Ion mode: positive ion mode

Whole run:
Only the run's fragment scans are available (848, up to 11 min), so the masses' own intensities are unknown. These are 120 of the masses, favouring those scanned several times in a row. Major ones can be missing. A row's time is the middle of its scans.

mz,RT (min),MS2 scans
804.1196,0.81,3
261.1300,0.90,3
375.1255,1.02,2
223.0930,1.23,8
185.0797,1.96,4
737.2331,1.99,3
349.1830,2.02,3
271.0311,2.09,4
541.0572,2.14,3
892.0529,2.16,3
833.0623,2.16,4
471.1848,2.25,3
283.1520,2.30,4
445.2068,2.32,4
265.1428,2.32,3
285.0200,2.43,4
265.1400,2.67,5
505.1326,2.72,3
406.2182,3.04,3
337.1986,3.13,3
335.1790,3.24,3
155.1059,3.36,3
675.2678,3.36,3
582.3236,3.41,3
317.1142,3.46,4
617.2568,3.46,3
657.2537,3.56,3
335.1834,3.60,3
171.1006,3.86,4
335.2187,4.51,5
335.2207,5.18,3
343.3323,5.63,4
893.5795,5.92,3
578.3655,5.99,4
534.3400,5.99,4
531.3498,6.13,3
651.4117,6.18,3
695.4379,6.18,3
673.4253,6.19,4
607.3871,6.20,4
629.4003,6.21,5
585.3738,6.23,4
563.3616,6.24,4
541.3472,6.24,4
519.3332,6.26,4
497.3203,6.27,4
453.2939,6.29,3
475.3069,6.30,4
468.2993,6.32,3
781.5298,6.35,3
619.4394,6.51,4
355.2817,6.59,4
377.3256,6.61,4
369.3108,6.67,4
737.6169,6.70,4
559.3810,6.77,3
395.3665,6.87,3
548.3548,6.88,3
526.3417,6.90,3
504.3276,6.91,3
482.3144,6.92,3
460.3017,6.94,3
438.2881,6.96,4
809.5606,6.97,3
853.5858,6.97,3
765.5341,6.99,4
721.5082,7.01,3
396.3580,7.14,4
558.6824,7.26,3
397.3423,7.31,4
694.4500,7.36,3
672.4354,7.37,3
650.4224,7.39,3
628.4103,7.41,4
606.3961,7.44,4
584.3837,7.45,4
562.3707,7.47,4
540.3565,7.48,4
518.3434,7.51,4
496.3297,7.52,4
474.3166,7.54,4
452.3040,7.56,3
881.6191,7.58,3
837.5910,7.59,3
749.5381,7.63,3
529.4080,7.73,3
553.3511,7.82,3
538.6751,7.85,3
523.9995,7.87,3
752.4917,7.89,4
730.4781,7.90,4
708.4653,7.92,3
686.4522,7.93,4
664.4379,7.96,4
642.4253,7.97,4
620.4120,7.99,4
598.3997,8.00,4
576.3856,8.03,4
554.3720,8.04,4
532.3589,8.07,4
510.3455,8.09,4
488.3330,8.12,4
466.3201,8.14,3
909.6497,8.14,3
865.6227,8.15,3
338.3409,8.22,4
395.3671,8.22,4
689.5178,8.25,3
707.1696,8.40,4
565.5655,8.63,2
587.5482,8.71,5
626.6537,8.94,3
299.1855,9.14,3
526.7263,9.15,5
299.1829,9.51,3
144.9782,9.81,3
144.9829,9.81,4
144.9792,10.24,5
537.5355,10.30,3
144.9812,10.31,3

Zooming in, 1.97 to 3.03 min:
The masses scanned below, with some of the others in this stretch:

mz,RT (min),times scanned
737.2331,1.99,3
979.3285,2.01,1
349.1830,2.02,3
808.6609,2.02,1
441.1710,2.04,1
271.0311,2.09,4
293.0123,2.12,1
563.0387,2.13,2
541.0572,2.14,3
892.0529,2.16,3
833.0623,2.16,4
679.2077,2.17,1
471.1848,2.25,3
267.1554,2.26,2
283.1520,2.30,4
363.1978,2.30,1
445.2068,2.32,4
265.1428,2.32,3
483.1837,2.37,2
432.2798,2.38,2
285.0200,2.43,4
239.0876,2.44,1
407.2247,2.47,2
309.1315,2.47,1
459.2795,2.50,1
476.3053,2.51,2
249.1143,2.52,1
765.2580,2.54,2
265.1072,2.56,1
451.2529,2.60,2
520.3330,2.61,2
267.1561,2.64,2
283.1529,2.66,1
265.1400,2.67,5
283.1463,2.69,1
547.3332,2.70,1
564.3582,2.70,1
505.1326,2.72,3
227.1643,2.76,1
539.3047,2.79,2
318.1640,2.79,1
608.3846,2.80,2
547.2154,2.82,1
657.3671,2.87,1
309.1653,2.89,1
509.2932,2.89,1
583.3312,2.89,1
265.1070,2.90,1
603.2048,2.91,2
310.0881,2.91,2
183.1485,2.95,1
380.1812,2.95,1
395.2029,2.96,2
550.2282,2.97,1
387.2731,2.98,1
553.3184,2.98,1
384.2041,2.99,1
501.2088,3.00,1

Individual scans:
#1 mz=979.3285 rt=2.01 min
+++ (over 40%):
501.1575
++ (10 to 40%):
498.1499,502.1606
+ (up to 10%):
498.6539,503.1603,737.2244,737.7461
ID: The ion is C40H60NaO26+.

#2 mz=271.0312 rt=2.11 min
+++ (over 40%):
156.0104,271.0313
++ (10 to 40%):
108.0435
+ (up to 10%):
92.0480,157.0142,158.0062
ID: sulfamethizole, C9H10N4O2S2, [M+H]+, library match (level 2). SMILES Cc1nnc(NS(=O)(=O)c2ccc(N)cc2)s1.
Peaks:
108.0435 C6H6NO+ (C3H5N3OS2 lost)
156.0104 C6H6NO2S+ (piece *S(=O)(=O)c1ccc(N)cc1)
271.0313 C9H11N4O2S2+ precursor

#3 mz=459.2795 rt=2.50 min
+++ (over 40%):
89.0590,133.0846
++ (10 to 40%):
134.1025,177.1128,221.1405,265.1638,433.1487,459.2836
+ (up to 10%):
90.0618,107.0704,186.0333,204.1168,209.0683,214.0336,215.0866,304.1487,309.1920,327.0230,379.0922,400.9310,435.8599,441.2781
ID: The ion is C20H43O11+.

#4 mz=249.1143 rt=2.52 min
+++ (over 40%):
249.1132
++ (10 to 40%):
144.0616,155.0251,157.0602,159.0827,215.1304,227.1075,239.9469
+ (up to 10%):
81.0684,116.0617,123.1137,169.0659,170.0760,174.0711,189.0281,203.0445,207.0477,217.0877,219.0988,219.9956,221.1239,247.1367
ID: Neutral losses: CH4O to 217.0877. No formula scored well. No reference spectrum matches.

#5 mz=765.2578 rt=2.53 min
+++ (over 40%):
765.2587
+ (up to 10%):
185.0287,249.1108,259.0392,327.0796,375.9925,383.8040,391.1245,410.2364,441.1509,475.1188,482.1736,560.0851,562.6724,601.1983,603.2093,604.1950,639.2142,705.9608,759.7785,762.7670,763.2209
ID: The ion is C34H46NaO18+.

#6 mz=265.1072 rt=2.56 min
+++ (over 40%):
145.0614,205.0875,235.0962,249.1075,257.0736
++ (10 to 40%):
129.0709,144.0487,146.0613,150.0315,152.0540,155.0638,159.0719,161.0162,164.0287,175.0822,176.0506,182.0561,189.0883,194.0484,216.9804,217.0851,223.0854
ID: Tentative composition C14H17O5+. This scan alone may not settle the call.

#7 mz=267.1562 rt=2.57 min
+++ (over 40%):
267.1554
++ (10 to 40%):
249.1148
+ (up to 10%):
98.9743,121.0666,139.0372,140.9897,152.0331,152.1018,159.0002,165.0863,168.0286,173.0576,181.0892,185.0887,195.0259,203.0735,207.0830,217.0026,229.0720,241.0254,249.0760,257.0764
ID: Tentative composition C13H24NaO4+. This scan alone may not settle the call.

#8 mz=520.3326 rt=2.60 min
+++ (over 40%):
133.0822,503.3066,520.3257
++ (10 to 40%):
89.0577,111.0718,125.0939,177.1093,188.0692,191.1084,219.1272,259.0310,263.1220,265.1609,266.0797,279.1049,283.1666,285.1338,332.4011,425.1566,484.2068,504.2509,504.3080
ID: [M+NH4]+ of C22H46O12; a weak lead is undecaethylene glycol, OCCOCCOCCOCCOCCOCCOCCOCCOCCOCCOCCO or something close to it. Some main peaks are unassigned, so the spectrum may be mixed.

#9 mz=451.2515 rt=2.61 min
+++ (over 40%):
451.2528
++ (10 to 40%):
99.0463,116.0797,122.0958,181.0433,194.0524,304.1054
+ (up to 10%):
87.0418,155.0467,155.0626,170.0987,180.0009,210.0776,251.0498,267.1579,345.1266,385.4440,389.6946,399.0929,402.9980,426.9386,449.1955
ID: The ion is C19H40NaO10+. Another ion of the same compound would help confirm this.

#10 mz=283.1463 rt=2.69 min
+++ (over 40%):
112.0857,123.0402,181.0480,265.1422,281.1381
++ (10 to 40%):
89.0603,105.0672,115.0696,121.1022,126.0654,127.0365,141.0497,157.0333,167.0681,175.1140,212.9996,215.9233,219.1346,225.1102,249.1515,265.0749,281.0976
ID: By mass alone: 126.0654 C5H8N3O+, 89.0603 C4H9O2+. No formula scored well. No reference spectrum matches.

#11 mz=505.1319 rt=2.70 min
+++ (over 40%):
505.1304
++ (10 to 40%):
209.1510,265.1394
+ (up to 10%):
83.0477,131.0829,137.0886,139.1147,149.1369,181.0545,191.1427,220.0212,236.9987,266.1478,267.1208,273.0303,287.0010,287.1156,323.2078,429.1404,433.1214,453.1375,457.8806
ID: Tentative composition C22H26NaO12+. This scan alone may not settle the call.

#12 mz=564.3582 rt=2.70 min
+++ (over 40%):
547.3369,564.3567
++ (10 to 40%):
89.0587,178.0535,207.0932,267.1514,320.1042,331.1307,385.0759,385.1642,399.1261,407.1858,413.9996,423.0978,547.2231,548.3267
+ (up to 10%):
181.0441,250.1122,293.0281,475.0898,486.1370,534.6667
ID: The ion is C24H54NO13+. This scan alone may not settle the call.

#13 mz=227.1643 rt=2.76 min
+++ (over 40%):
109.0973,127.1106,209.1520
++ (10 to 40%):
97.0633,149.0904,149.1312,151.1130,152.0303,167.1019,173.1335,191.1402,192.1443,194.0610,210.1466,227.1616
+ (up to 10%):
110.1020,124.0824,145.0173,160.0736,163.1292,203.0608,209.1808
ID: The ion is C13H23O3+.

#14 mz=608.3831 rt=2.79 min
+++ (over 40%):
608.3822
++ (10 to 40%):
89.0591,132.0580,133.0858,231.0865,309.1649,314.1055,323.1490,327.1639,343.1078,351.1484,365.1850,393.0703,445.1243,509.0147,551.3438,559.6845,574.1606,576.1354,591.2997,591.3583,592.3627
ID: Tentative composition C26H58NO14+. This scan alone may not settle the call.

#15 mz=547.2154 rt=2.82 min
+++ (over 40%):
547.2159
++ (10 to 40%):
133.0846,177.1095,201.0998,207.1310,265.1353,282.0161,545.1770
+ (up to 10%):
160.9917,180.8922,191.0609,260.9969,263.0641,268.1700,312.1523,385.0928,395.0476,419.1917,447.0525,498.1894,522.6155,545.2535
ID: Tentative composition C26H36NaO11+. This scan alone may not settle the call.

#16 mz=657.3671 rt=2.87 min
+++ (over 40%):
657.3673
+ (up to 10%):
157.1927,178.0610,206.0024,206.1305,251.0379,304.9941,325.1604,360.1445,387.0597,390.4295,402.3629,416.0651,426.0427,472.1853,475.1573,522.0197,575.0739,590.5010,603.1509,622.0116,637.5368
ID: The ion is C28H58NaO15+. Another ion of the same compound would help confirm this.

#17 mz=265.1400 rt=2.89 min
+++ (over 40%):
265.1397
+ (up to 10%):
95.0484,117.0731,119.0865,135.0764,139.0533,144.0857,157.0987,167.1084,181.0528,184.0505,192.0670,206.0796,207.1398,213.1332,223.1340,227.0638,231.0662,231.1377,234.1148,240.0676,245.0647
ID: Tentative composition C13H22NaO4+. This scan alone may not settle the call.

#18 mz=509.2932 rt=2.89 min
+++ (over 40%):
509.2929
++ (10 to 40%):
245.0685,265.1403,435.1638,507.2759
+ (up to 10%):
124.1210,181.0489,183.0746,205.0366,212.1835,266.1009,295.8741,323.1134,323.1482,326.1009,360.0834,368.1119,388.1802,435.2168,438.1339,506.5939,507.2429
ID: Tentative composition C22H46NaO11+. Another ion of the same compound would help confirm this.

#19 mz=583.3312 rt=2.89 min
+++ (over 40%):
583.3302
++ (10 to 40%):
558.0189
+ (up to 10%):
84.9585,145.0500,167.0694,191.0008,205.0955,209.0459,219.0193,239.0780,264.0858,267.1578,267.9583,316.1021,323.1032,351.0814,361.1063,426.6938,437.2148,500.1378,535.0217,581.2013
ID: Tentative composition C25H52NaO13+. Another ion of the same compound would help confirm this.

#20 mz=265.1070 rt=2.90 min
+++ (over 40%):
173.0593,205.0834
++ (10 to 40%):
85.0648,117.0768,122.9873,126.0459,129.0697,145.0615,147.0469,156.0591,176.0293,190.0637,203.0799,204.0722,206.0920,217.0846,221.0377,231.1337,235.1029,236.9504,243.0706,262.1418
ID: The ion is C14H17O5+.

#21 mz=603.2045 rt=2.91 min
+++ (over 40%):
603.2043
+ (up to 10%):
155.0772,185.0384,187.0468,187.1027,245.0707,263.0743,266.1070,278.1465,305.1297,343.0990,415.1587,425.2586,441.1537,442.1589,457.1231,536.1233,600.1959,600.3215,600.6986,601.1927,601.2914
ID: Ion C28H36NaO13+, likely [M+Na]+ of C28H36O13; structure open.

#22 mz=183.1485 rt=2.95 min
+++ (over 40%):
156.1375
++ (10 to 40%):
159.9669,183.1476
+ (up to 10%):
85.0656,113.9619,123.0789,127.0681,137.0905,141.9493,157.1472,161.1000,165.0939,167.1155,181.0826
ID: Ion C10H19N2O+, likely [M+H]+ of C10H18N2O; structure open. This scan alone may not settle the call.
Peaks:
85.0656 C5H9O+ (C5H10N2 lost)
156.1375 C9H18NO+ (HCN lost)
183.1476 C10H19N2O+ precursor

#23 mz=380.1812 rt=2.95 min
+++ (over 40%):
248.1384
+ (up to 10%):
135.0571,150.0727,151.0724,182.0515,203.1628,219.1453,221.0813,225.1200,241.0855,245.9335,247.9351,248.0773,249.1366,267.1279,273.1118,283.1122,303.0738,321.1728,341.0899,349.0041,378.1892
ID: Tentative composition C18H26N3O6+. This scan alone may not settle the call.
Peaks:
221.0813 C12H13O4+ (C6H13N3O2 lost)
241.0855 C15H13O3+
248.1384 C13H18N3O2+ (C5H8O4 lost)
273.1118 C16H17O4+ (C2H9N3O2 lost)

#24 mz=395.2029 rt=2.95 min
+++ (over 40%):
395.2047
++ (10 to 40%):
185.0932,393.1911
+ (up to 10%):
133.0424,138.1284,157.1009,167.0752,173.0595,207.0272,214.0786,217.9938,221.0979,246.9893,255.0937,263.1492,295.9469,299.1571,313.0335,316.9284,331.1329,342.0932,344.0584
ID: The ion is C19H32NaO7+. Another ion of the same compound would help confirm this.

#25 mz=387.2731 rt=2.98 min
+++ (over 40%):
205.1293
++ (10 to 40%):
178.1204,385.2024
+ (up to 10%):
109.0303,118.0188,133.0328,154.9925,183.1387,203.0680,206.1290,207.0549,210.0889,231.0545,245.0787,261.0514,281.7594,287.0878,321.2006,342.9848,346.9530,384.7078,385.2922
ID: Comes out with scan 22, and the two masses fit one molecule, C10H18N2O, as [M+H]+ there and [2M+Na]+ here. From this scan alone: No formula scored well. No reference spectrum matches.

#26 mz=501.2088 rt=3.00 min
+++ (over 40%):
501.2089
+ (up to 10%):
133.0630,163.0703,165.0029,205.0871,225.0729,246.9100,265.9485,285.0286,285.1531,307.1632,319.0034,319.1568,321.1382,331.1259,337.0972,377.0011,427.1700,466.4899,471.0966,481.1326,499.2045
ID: Tentative composition C25H34NaO9+. Another ion of the same compound would help confirm this.

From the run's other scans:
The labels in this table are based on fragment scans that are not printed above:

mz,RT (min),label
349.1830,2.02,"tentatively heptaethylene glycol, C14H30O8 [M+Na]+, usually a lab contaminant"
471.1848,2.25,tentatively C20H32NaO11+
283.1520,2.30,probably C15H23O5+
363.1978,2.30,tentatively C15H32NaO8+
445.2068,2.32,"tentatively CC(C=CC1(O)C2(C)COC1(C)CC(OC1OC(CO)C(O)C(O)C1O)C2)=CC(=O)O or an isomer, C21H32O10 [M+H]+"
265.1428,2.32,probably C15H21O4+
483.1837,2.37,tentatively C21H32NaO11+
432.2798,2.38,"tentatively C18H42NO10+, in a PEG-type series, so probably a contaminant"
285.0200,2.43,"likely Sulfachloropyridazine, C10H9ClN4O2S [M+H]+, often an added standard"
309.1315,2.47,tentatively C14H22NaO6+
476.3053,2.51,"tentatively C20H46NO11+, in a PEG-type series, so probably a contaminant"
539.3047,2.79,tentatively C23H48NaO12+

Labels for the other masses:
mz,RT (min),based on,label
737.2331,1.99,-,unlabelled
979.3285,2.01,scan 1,C40H60NaO26+
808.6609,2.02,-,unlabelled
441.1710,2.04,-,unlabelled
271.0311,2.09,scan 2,"putatively sulfamethizole, C9H10N4O2S2 [M+H]+, often an added standard"
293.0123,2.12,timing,"probably [M+Na]+ of the molecule that gives 271.0311 (putatively sulfamethizole), often an added standard"
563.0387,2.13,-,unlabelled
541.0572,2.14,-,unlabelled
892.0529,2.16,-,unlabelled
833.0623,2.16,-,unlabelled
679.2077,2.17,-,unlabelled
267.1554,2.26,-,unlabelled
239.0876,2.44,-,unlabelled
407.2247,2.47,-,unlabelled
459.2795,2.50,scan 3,probably C20H43O11+
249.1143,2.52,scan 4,unlabelled
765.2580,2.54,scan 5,probably C34H46NaO18+
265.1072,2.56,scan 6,tentatively C14H17O5+
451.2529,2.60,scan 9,probably C19H40NaO10+
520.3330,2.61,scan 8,"tentatively undecaethylene glycol or an isomer, C22H46O12 [M+NH4]+ (the spectrum may be mixed), usually a lab contaminant"
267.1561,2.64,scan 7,tentatively C13H24NaO4+
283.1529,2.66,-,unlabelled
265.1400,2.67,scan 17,tentatively C13H22NaO4+
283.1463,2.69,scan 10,unlabelled
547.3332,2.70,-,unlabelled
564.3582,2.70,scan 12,"probably C24H54NO13+, in a PEG-type series, so probably a contaminant"
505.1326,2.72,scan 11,tentatively C22H26NaO12+
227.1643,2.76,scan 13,probably C13H23O3+
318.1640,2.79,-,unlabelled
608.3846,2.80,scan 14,"tentatively C26H58NO14+, in a PEG-type series, so probably a contaminant"
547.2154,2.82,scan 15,tentatively C26H36NaO11+
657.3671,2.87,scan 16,probably C28H58NaO15+
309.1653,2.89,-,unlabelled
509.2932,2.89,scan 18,tentatively C22H46NaO11+
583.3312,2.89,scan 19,tentatively C25H52NaO13+
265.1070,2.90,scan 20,probably C14H17O5+
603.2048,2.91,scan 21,probably C28H36O13 [M+Na]+
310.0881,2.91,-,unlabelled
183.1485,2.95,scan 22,probably C10H18N2O [M+H]+
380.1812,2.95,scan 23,tentatively C18H26N3O6+
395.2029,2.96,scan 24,probably C19H32NaO7+
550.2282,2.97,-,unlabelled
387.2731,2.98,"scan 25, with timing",probably [2M+Na]+ of the molecule that gives 183.1485 (C10H18N2O)
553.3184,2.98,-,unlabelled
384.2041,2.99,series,"probably an ethoxylated polymer, one of a series with steps of C2H4O"
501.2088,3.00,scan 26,tentatively C25H34NaO9+

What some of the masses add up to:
- At 2.09 min, 2 masses probably come from one molecule, putatively sulfamethizole (C9H10N4O2S2), often an added standard: 271.0311 [M+H]+ and 293.0123 [M+Na]+.
- At 2.95 min, 2 masses probably come from one molecule, C10H18N2O: 183.1485 [M+H]+ and 387.2731 [2M+Na]+.